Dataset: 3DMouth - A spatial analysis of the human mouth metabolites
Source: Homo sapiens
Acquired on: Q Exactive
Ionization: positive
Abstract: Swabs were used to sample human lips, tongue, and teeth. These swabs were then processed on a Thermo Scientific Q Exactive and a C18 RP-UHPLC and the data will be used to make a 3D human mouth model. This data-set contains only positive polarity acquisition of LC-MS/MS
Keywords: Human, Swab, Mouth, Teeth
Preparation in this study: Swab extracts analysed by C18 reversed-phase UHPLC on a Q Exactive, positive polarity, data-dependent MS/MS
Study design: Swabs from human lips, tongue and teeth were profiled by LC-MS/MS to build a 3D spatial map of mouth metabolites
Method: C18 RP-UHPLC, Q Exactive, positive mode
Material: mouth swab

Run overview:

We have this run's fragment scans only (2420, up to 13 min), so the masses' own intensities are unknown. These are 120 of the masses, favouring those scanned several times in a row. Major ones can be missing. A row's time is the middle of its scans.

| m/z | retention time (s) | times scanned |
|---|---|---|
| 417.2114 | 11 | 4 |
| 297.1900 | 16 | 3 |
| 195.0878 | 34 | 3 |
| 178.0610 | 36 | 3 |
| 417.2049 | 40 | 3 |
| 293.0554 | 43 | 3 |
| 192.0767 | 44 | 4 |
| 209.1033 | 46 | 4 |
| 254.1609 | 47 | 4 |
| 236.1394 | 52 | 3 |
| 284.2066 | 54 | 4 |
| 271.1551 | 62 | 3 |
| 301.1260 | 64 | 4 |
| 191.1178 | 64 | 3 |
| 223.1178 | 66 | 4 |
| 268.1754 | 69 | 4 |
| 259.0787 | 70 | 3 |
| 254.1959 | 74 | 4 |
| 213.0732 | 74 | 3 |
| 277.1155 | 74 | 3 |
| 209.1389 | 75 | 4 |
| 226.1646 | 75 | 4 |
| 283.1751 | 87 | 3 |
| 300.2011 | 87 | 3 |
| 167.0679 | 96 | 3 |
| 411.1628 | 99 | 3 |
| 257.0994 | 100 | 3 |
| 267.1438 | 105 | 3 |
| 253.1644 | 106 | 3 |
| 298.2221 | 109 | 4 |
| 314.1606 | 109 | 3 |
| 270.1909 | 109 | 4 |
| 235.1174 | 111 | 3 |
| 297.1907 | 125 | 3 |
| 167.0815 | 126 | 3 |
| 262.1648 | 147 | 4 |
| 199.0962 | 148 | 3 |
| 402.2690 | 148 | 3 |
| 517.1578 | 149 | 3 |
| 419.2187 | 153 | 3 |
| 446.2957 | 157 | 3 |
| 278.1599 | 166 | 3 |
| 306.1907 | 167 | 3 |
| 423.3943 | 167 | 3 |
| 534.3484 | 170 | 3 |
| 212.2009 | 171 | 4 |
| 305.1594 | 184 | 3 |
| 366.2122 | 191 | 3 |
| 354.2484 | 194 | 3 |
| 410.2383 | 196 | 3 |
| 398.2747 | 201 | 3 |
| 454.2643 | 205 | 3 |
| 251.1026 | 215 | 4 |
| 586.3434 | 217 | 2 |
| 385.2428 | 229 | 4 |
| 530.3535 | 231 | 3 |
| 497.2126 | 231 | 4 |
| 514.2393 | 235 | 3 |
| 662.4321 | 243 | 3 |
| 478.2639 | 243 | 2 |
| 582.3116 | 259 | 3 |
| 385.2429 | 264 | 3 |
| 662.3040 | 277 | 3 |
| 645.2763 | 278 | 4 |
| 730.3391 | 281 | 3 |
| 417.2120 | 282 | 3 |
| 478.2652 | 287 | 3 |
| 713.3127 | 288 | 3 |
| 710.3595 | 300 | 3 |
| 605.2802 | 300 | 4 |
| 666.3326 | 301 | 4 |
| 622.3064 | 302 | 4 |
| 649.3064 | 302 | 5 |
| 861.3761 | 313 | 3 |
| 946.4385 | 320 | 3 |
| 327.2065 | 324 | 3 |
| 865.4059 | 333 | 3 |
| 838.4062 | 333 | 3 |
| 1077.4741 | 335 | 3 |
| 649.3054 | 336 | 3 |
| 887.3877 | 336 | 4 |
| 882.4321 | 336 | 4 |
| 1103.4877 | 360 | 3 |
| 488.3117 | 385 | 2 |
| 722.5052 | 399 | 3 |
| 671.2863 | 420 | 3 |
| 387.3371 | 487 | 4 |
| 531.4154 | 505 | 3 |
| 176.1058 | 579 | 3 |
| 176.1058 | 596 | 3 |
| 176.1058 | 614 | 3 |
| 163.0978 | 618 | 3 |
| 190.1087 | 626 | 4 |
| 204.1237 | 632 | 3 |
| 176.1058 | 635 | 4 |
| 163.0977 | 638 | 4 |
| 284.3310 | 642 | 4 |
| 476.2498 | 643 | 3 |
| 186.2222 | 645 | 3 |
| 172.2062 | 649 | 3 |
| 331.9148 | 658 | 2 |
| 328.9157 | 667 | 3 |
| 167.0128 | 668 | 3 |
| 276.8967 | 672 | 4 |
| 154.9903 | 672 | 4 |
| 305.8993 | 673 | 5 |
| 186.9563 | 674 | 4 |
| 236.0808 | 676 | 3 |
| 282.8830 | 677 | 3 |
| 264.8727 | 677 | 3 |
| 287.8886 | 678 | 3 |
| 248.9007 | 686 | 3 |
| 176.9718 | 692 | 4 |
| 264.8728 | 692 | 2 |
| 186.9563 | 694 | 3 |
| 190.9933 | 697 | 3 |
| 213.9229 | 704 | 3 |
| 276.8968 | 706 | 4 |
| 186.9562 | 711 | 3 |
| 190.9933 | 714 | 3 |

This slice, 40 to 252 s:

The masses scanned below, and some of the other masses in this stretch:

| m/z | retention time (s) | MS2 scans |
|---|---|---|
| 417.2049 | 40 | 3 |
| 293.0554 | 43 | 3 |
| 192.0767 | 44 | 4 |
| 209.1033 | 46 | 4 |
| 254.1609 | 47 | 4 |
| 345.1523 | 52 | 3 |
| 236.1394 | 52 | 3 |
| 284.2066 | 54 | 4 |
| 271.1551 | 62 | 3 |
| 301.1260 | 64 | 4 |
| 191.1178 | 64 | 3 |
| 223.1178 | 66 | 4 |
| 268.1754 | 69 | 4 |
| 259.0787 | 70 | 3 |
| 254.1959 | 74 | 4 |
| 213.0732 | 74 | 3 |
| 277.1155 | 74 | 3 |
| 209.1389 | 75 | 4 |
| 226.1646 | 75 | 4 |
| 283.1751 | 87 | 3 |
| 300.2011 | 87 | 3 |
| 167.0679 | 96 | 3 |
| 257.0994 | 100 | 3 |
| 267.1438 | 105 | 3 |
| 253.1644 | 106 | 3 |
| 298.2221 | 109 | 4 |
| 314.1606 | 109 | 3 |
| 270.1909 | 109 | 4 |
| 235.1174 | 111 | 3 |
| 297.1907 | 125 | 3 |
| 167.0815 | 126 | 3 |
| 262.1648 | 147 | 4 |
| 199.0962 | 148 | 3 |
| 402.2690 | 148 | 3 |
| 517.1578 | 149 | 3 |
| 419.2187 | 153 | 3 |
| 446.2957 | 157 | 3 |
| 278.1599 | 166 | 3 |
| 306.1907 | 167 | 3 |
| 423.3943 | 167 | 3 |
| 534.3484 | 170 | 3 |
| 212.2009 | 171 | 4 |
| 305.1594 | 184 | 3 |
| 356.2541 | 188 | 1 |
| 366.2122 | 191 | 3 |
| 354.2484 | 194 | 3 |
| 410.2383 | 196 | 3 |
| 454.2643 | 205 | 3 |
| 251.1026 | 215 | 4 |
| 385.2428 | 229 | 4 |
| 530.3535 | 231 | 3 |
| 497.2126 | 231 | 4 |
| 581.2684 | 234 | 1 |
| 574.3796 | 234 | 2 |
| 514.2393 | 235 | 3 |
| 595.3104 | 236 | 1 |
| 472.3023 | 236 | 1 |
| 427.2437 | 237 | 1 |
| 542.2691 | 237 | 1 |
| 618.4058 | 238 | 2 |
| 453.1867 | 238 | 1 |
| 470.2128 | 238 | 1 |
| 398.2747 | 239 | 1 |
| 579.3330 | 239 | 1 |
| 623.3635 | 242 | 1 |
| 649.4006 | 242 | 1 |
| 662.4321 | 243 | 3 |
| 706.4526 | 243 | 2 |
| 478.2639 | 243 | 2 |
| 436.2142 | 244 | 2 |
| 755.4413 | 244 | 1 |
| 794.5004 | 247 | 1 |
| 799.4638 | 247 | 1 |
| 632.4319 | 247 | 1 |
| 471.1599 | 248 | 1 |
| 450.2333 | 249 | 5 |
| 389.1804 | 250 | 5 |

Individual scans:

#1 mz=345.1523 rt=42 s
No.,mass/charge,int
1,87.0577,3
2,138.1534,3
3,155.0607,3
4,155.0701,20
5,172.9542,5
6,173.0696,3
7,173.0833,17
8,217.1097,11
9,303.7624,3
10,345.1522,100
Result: Composition C14H26NaO8+; not identified further. Estimated probability 0.97. Likely class: Fatty Acyls. This ion alone may not settle the call.
Peaks:
  345.1522: C14H26NaO8+ precursor
  217.1097: C10H17O5+

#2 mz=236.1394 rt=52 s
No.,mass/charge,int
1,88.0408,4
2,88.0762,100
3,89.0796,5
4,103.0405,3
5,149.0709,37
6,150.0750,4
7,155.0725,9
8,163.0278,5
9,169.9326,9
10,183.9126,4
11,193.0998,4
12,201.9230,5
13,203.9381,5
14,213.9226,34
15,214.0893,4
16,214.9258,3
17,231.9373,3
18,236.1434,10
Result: Likely formula C12H17N3O2 ([M+H]+, ion C12H18N3O2+). Estimated probability 0.96.
Candidates for C12H17N3O2 [M+H]+, with the chance of each:
  N-(3-amino-4-methylphenyl)morpholine-4-carboxamide, Cc1ccc(NC(=O)N2CCOCC2)cc1N (0.23)
  N-(5-amino-2-methylphenyl)morpholine-4-carboxamide, Cc1ccc(N)cc1NC(=O)N1CCOCC1 (0.05)
  other (0.72)
Peaks:
  149.0709: C8H9N2O+ (C4H9NO lost)
  88.0762: C4H10NO+
  88.0408: C3H6NO2+

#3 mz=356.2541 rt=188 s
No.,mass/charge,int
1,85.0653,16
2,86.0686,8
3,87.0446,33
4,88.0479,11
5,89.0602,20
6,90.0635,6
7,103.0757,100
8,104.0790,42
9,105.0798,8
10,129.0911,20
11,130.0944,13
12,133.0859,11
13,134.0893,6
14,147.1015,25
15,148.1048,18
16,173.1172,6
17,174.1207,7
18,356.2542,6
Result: Tentative composition C16H36NO7+. What was isolated is the M+2 isotope of that ion. Estimated probability 0.66.

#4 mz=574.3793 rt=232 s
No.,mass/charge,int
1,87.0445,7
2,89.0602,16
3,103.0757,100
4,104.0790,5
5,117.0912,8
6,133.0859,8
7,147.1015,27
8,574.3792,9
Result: Tentatively C=CCOCCOCCOCCOCCOCCOCCOCCOCCOCCOCCOCCOC (C26H52O12, [M+NH4]+). Estimated probability 0.50. Likely class: Organooxygen compounds.
Candidates for C26H52O12 [M+NH4]+, with the chance of each:
  C=CCOCCOCCOCCOCCOCCOCCOCCOCCOCCOCCOCCOC (0.50)
  COCCOCCOCCOCCOCCOCCOCCOCCOCCOCCOC1CCCCO1 (0.06)
  COCCOCCOCCOCCOCCOCCOCCOCCOCCOCCC(=O)OC(C)(C)C (0.05)
  other (0.39)
Peaks:
  574.3792: C26H56NO12+ precursor
  147.1015: C7H15O3+
  117.0912: C6H13O2+
  103.0757: C5H11O2+
  89.0602: C4H9O2+
  87.0445: C4H7O2+

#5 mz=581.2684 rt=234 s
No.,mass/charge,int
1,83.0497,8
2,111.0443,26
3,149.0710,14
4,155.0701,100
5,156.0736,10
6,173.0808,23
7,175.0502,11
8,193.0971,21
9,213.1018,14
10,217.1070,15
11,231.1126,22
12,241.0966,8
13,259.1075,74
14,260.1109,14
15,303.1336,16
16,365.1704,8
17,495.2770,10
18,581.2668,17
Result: Ranked ion formulas (unconfirmed): C28H41N2O11+, score 0.17; C35H37N2O6+, score 0.09.

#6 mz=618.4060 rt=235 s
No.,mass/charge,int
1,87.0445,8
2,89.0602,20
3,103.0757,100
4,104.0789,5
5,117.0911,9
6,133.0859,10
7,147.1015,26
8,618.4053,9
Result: Tentatively C=CCOCCOCCOCCOCCOCCOCCOCCOCCOCCOCCOCCOCCOC (C28H56O13, [M+NH4]+). Estimated probability 0.57. Likely class: Organooxygen compounds.
Candidates for C28H56O13 [M+NH4]+, with the chance of each:
  C=CCOCCOCCOCCOCCOCCOCCOCCOCCOCCOCCOCCOCCOC (0.57)
  COCCOCCOCCOCCOCCOCCOCCOCCOCCOCCOCCOC1CCCCO1 (0.05)
  C=COCCCOCCOCCOCCOCCOCCOCCOCCOCCOCCOCCOCCOC (0.03)
  other (0.35)
Peaks:
  618.4053: C28H60NO13+ precursor
  147.1015: C7H15O3+
  117.0911: C6H13O2+
  103.0757: C5H11O2+
  89.0602: C4H9O2+
  87.0445: C4H7O2+

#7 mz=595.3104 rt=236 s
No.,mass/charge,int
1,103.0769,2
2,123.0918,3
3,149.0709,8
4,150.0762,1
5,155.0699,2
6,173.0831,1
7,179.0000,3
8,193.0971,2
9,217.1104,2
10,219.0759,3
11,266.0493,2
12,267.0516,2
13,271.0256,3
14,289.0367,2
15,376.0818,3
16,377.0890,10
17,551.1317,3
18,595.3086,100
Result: Comes out with scan 4, and the two masses fit one molecule, C26H52O12, as [M+NH4]+ there and [M+K]+ here. That would make the ion C26H52KO12+.

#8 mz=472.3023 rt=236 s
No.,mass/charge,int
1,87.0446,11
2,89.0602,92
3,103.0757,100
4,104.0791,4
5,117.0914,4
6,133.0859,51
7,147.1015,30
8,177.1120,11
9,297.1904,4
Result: Small ions: 89.0602 C4H9O2+, 87.0446 C4H7O2+. Commonly read as 89.0602 (polyethylene glycol unit), though other structures fit.

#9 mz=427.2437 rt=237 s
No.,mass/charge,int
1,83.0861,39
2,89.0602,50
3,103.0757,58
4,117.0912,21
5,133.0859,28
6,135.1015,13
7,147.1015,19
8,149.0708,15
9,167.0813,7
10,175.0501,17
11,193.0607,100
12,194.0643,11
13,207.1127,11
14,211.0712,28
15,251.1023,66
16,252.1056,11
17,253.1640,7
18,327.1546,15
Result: Tentative composition C21H35N2O7+. Estimated probability 0.81.
Peaks:
  327.1546: C15H23N2O6+
  253.1640: C11H25O6+
  251.1023: C12H15N2O4+
  211.0712: C9H11N2O4+
  207.1127: C11H15N2O2+
  193.0607: C9H9N2O3+
  175.0501: C9H7N2O2+
  167.0813: C8H11N2O2+
  149.0708: C8H9N2O+
  147.1015: C7H15O3+
  135.1015: C6H15O3+
  117.0912: C6H13O2+
  103.0757: C5H11O2+
  89.0602: C4H9O2+
  83.0861: C6H11+

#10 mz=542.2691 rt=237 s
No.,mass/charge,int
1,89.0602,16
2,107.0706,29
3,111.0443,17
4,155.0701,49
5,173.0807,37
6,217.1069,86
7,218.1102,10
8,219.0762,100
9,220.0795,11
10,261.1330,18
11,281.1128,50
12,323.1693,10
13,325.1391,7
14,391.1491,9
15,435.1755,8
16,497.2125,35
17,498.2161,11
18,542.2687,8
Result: Mass differences fit C2H7N to 497.2125. Small ions: 107.0706 C4H11O3+, 89.0602 C4H9O2+. Commonly read as 89.0602 (polyethylene glycol unit), though other structures fit.

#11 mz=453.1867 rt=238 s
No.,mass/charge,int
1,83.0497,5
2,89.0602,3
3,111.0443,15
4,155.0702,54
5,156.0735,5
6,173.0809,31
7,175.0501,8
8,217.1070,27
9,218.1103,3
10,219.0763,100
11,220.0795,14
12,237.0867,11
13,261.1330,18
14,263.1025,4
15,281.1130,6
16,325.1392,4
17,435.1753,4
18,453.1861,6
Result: Ranked ion formulas (unconfirmed): C25H29N2O4S+, score 0.12.

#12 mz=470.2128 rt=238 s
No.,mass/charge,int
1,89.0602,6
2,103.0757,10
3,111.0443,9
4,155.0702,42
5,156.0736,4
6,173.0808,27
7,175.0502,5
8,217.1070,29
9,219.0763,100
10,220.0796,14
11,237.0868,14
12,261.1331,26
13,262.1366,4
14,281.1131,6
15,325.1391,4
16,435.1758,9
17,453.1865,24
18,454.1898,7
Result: Mass differences fit NH3 to 453.1865. Small ions: 89.0602 C4H9O2+. Ranked ion formulas (unconfirmed): C25H32N3O4S+, score 0.41; C22H36N3O4S2+, score 0.12.

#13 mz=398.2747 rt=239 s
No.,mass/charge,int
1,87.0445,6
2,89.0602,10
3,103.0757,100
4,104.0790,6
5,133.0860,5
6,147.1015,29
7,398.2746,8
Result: Tentatively C=CCOCCOCCOCCOCCOCCOCCOCCOC (C18H36O8, [M+NH4]+). Estimated probability 0.68. Likely class: Organooxygen compounds.
Candidates for C18H36O8 [M+NH4]+, with the chance of each:
  C=CCOCCOCCOCCOCCOCCOCCOCCOC (0.68)
  other (0.32)
Peaks:
  398.2746: C18H40NO8+ precursor
  147.1015: C7H15O3+
  103.0757: C5H11O2+
  89.0602: C4H9O2+
  87.0445: C4H7O2+

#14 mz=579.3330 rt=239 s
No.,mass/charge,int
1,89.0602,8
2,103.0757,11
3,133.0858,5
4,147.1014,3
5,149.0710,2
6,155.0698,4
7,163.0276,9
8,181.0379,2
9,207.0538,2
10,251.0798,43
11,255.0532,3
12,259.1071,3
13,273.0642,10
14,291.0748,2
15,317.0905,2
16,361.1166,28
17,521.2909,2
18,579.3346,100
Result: Comes out with scan 4, and the two masses fit one molecule, C26H52O12, as [M+NH4]+ there and [M+Na]+ here. That would make the ion C26H52NaO12+.
Candidates for C26H52O12 [M+Na]+, with the chance of each:
  C=CCOCCOCCOCCOCCOCCOCCOCCOCCOCCOCCOCCOC (0.12)
  other (0.88)
Peaks:
  579.3346: C26H52NaO12+ precursor
  521.2909: C23H46NaO11+ (C3H6O lost)
  291.0748: C11H15O9+
  273.0642: C11H13O8+
  255.0532: C11H11O7+
  251.0798: C9H15O8+
  147.1014: C7H15O3+
  103.0757: C5H11O2+
  89.0602: C4H9O2+

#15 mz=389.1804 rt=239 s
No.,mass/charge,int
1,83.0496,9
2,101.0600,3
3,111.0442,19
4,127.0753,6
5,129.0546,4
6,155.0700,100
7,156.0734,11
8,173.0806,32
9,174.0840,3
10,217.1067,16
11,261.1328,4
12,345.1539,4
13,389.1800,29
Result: Tentative composition C18H29O9+. May be an in-source fragment. Estimated probability 0.85.
Peaks:
  389.1800: C18H29O9+ precursor
  345.1539: C16H25O8+ (C2H4O lost)
  217.1067: C10H17O5+
  127.0753: C7H11O2+
  111.0442: C6H7O2+
  83.0496: C5H7O+

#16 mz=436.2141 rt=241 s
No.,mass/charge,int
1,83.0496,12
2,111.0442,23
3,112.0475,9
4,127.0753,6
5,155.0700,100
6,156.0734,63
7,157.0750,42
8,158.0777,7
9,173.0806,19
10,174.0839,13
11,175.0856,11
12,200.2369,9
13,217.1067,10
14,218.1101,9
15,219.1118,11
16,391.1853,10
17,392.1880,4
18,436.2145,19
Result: Reads as magnesium adduct ion (MgC16H34N3O9+). Estimated probability 0.76.

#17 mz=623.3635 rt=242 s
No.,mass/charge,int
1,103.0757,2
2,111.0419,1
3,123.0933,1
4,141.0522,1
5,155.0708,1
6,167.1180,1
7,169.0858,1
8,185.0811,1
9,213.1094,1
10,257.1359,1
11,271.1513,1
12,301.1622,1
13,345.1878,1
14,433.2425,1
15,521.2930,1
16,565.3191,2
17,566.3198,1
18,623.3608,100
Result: Elutes with scan 6, and the two masses fit one molecule, C28H56O13, as [M+NH4]+ there and [M+Na]+ here. The ion is then C28H56NaO13+.
Candidates for C28H56O13 [M+Na]+, with the chance of each:
  C=CCOCCOCCOCCOCCOCCOCCOCCOCCOCCOCCOCCOCCOC (0.18)
  other (0.82)
Peaks:
  623.3608: C28H56NaO13+ precursor
  433.2425: C19H38NaO9+
  345.1878: C15H30NaO7+
  213.1094: C9H18NaO4+
  141.0522: C5H10NaO3+
  111.0419: C4H8NaO2+
  103.0757: C5H11O2+

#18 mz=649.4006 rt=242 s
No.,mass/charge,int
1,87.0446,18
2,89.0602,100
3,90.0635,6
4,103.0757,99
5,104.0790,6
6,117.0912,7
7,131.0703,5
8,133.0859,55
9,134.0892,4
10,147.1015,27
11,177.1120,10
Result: Tentatively COCCOCCOCCOCCOCCOCCOCCOCCOCCOCCOCCOCCOCCOCCO (C29H60O15, [M+H]+). Estimated probability 0.56.
Candidates for C29H60O15 [M+H]+, with the chance of each:
  COCCOCCOCCOCCOCCOCCOCCOCCOCCOCCOCCOCCOCCOCCO (0.56)
  other (0.44)
Peaks:
  177.1120: C8H17O4+
  147.1015: C7H15O3+
  131.0703: C6H11O3+
  117.0912: C6H13O2+
  103.0757: C5H11O2+
  89.0602: C4H9O2+
  87.0446: C4H7O2+

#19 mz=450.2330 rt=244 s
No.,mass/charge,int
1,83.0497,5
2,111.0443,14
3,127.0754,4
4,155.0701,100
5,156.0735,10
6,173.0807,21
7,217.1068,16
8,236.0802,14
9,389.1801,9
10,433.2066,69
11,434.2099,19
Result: Likely 1,4,7,14,17,20-hexaoxacyclohexacosane-8,13,21,26-tetrone, O=C1CCCCC(=O)OCCOCCOC(=O)CCCCC(=O)OCCOCCO1 (C20H32O10, [M+NH4]+). Estimated probability 0.74. Likely class: Carboxylic acids and derivatives.
Candidates for C20H32O10 [M+NH4]+, with the chance of each:
  1,4,7,14,17,20-hexaoxacyclohexacosane-8,13,21,26-tetrone, O=C1CCCCC(=O)OCCOCCOC(=O)CCCCC(=O)OCCOCCO1 (0.74)
  other (0.26)
Peaks:
  433.2066: C20H33O10+ (NH3 lost)
  389.1801: C18H29O9+ (C2H7NO lost)
  236.0802: C8H14NO7+
  217.1068: C10H17O5+
  111.0443: C6H7O2+
  83.0497: C5H7O+

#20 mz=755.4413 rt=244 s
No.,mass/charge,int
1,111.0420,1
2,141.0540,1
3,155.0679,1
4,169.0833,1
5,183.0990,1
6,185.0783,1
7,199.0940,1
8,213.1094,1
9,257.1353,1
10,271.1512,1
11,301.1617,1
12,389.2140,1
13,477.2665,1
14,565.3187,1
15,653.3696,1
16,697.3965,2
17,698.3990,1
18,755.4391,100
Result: Tentative composition C34H68NaO16+. Estimated probability 0.71.
Peaks:
  755.4391: C34H68NaO16+ precursor
  653.3696: C29H58NaO14+
  565.3187: C25H50NaO12+
  477.2665: C21H42NaO10+
  213.1094: C9H18NaO4+
  199.0940: C8H16NaO4+
  185.0783: C7H14NaO4+
  183.0990: C8H16NaO3+
  169.0833: C7H14NaO3+
  111.0420: C4H8NaO2+

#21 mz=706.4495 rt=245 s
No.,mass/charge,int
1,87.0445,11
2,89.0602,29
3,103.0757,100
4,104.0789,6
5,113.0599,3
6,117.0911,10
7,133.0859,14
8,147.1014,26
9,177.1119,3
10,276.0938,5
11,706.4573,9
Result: Tentative composition C32H68NO15+. Estimated probability 0.78.
Peaks:
  706.4573: C32H68NO15+ precursor
  276.0938: C7H18NO10+
  147.1014: C7H15O3+
  117.0911: C6H13O2+
  103.0757: C5H11O2+
  89.0602: C4H9O2+
  87.0445: C4H7O2+

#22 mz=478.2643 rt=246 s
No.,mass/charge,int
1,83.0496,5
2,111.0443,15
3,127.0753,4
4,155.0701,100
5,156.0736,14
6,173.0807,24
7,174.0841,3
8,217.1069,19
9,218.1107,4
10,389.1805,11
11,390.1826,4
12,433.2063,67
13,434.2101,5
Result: Likely formula C22H36O10 ([M+NH4]+, ion C22H40NO10+). A better scan would help confirm this. Estimated probability 0.72.
Peaks:
  433.2063: C20H33O10+ (C2H7N lost)
  389.1805: C18H29O9+ (C4H11NO lost)
  217.1069: C10H17O5+
  111.0443: C6H7O2+
  83.0496: C5H7O+

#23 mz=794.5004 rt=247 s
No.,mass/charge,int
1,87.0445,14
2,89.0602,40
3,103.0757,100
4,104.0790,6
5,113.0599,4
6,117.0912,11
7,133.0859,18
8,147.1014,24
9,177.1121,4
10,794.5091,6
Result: Tentative composition C36H76NO17+. Estimated probability 0.78.
Candidates for C36H72O17 [M+NH4]+, with the chance of each:
  C=CCOCCOCCOCCOCCOCCOCCOCCOCCOCCOCCOCCOCCOCCOCCOCCOCCOC (0.39)
  C=COCCCOCCOCCOCCOCCOCCOCCOCCOCCOCCOCCOCCOCCOCCOCCOCCOC (0.06)
  other (0.55)
Peaks:
  794.5091: C36H76NO17+ precursor
  147.1014: C7H15O3+
  117.0912: C6H13O2+
  113.0599: C6H9O2+
  103.0757: C5H11O2+
  89.0602: C4H9O2+
  87.0445: C4H7O2+

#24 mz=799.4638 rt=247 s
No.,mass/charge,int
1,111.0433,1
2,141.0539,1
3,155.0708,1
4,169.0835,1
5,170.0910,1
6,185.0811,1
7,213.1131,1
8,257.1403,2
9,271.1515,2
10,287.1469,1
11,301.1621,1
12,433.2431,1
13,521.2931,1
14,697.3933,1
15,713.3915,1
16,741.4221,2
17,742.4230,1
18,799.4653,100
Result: Tentative composition C36H72NaO17+. Estimated probability 0.58.
Candidates for C36H72O17 [M+Na]+, with the chance of each:
  C=CCOCCOCCOCCOCCOCCOCCOCCOCCOCCOCCOCCOCCOCCOCCOCCOCCOC (0.42)
  C=COCCCOCCOCCOCCOCCOCCOCCOCCOCCOCCOCCOCCOCCOCCOCCOCCOC (0.03)
  other (0.55)
Peaks:
  799.4653: C36H72NaO17+ precursor
  521.2931: C23H46NaO11+
  169.0835: C7H14NaO3+

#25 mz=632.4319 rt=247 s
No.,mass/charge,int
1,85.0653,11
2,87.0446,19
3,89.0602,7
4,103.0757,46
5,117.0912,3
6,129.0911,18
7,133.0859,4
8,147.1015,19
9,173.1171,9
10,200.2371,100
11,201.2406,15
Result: Small ions: 89.0602 C4H9O2+, 87.0446 C4H7O2+. Ranked ion formulas (unconfirmed): C33H63NO8P+, score 0.16; C40H58NO5+, score 0.09.

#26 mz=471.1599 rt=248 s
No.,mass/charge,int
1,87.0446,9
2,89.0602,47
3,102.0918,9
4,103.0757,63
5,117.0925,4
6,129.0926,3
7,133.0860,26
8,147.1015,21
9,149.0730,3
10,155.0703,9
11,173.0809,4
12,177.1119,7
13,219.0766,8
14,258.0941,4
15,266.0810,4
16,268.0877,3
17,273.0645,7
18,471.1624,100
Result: Small ions: 89.0602 C4H9O2+, 87.0446 C4H7O2+. Commonly read as 89.0602 (polyethylene glycol unit), though other structures fit. Ranked ion formulas (unconfirmed): C24H27N2O6S+, score 0.10.

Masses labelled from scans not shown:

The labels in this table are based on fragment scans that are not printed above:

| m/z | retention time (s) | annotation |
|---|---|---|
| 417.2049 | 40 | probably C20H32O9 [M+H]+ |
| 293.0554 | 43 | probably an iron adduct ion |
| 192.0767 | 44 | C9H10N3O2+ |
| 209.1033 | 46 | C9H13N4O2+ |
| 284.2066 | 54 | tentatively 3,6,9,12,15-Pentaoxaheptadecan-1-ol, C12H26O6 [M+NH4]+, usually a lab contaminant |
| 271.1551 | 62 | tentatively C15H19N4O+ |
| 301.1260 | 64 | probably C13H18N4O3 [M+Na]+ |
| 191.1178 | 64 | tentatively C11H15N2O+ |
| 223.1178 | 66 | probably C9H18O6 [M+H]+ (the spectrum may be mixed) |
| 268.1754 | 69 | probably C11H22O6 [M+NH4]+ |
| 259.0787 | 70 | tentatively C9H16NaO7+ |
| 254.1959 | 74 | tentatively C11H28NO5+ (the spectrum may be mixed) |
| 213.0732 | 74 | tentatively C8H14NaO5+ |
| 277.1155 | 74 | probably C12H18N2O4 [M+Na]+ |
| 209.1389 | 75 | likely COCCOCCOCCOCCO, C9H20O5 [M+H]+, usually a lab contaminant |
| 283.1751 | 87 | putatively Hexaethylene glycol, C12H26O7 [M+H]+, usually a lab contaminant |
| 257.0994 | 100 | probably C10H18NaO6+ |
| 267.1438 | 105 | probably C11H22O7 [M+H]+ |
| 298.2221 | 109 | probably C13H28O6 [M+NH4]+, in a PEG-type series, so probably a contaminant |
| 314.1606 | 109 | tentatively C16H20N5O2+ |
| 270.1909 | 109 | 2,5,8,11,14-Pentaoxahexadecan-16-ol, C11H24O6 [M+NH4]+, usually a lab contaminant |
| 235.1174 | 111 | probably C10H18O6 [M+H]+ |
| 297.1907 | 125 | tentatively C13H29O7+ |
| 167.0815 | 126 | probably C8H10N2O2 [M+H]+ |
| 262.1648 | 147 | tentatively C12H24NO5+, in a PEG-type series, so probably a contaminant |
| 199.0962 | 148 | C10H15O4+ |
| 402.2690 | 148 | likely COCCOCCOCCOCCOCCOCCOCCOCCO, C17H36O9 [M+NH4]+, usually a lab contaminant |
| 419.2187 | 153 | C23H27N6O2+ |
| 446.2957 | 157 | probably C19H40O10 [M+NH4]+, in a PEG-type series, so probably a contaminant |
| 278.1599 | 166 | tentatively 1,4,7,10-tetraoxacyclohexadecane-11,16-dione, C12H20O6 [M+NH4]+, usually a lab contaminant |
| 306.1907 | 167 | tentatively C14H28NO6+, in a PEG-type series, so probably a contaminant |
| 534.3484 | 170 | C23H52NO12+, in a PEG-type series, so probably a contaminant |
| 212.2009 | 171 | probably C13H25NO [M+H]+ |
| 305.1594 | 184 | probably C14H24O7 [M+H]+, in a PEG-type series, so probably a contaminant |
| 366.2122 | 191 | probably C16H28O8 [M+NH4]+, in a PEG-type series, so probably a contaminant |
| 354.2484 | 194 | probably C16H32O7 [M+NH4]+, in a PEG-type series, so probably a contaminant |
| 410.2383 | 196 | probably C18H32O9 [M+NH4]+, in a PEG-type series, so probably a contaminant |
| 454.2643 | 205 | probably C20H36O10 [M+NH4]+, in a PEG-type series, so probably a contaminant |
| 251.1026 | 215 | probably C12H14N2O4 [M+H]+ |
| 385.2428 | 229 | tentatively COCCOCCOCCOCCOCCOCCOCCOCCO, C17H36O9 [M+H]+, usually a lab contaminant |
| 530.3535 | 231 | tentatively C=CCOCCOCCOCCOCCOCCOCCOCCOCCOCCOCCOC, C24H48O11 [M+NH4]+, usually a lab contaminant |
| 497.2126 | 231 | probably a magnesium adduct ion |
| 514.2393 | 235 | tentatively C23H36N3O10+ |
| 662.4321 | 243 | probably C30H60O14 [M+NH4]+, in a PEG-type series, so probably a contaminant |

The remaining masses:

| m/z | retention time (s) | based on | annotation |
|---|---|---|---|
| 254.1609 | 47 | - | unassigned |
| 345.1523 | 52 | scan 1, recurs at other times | probably C14H26NaO8+ (perhaps background, or a peak's tail) |
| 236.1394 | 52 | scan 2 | probably C12H17N3O2 [M+H]+ |
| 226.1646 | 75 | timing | probably [M+NH4]+ of the molecule that gives 209.1389 (likely COCCOCCOCCOCCO), usually a lab contaminant |
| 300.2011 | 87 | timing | probably [M+NH4]+ of the molecule that gives 283.1751 (putatively Hexaethylene glycol), usually a lab contaminant |
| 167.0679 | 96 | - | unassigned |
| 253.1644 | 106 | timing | probably [M+H]+ of the molecule that gives 270.1909 (2,5,8,11,14-Pentaoxahexadecan-16-ol), usually a lab contaminant |
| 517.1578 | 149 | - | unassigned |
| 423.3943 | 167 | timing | probably [2M+H]+ of the molecule that gives 212.2009 (C13H25NO) |
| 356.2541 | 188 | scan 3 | perhaps an isotope peak of C16H36NO7+ |
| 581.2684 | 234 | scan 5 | unassigned |
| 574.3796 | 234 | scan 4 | tentatively C=CCOCCOCCOCCOCCOCCOCCOCCOCCOCCOCCOCCOC, C26H52O12 [M+NH4]+, usually a lab contaminant |
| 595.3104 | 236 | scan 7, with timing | probably [M+K]+ of the molecule that gives 574.3796 (tentatively C=CCOCCOCCOCCOCCOCCOCCOCCOCCOCCOCCOCCOC), usually a lab contaminant |
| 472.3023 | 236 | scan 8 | unassigned |
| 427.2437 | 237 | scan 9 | tentatively C21H35N2O7+ |
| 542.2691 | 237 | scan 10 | unassigned |
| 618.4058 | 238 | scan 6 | tentatively C=CCOCCOCCOCCOCCOCCOCCOCCOCCOCCOCCOCCOCCOC, C28H56O13 [M+NH4]+, usually a lab contaminant |
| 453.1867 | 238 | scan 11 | unassigned |
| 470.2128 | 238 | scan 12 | unassigned |
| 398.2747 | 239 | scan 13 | tentatively C=CCOCCOCCOCCOCCOCCOCCOCCOC, C18H36O8 [M+NH4]+, usually a lab contaminant |
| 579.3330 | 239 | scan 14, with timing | probably [M+Na]+ of the molecule that gives 574.3796 (tentatively C=CCOCCOCCOCCOCCOCCOCCOCCOCCOCCOCCOCCOC), usually a lab contaminant |
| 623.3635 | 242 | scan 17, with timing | probably [M+Na]+ of the molecule that gives 618.4058 (tentatively C=CCOCCOCCOCCOCCOCCOCCOCCOCCOCCOCCOCCOCCOC), usually a lab contaminant |
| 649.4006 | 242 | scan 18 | tentatively COCCOCCOCCOCCOCCOCCOCCOCCOCCOCCOCCOCCOCCOCCO, C29H60O15 [M+H]+, usually a lab contaminant |
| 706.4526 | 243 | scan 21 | tentatively C32H68NO15+, in a PEG-type series, so probably a contaminant |
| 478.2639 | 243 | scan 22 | probably C22H36O10 [M+NH4]+ |
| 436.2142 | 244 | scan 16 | probably a magnesium adduct ion |
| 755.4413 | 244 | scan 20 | tentatively C34H68NaO16+ |
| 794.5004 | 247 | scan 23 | tentatively C36H76NO17+ |
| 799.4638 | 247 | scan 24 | tentatively C36H72NaO17+ |
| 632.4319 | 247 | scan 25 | unassigned |
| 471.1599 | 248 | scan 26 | unassigned |
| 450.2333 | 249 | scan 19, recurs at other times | likely 1,4,7,14,17,20-hexaoxacyclohexacosane-8,13,21,26-tetrone, C20H32O10 [M+NH4]+, usually a lab contaminant (perhaps background, or a peak's tail) |
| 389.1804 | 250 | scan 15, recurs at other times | tentatively C18H29O9+ (perhaps background, or a peak's tail) |

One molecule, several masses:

- At 75 s, 2 masses probably come from one molecule, likely COCCOCCOCCOCCO (C9H20O5), usually a lab contaminant: 209.1389 [M+H]+ and 226.1646 [M+NH4]+.
- At 87 s, 2 masses probably come from one molecule, putatively Hexaethylene glycol (C12H26O7), usually a lab contaminant: 283.1751 [M+H]+ and 300.2011 [M+NH4]+.
- At 109 s, 2 masses probably come from one molecule, 2,5,8,11,14-Pentaoxahexadecan-16-ol (C11H24O6), usually a lab contaminant: 270.1909 [M+NH4]+ and 253.1644 [M+H]+.
- At 171 s, 2 masses probably come from one molecule, C13H25NO: 212.2009 [M+H]+ and 423.3943 [2M+H]+.
- At 234 s, 3 masses probably come from one molecule, tentatively C=CCOCCOCCOCCOCCOCCOCCOCCOCCOCCOCCOCCOC (C26H52O12), usually a lab contaminant: 574.3796 [M+NH4]+, 579.3330 [M+Na]+ and 595.3104 [M+K]+.
- At 238 s, 2 masses probably come from one molecule, tentatively C=CCOCCOCCOCCOCCOCCOCCOCCOCCOCCOCCOCCOCCOC (C28H56O13), usually a lab contaminant: 618.4058 [M+NH4]+ and 623.3635 [M+Na]+.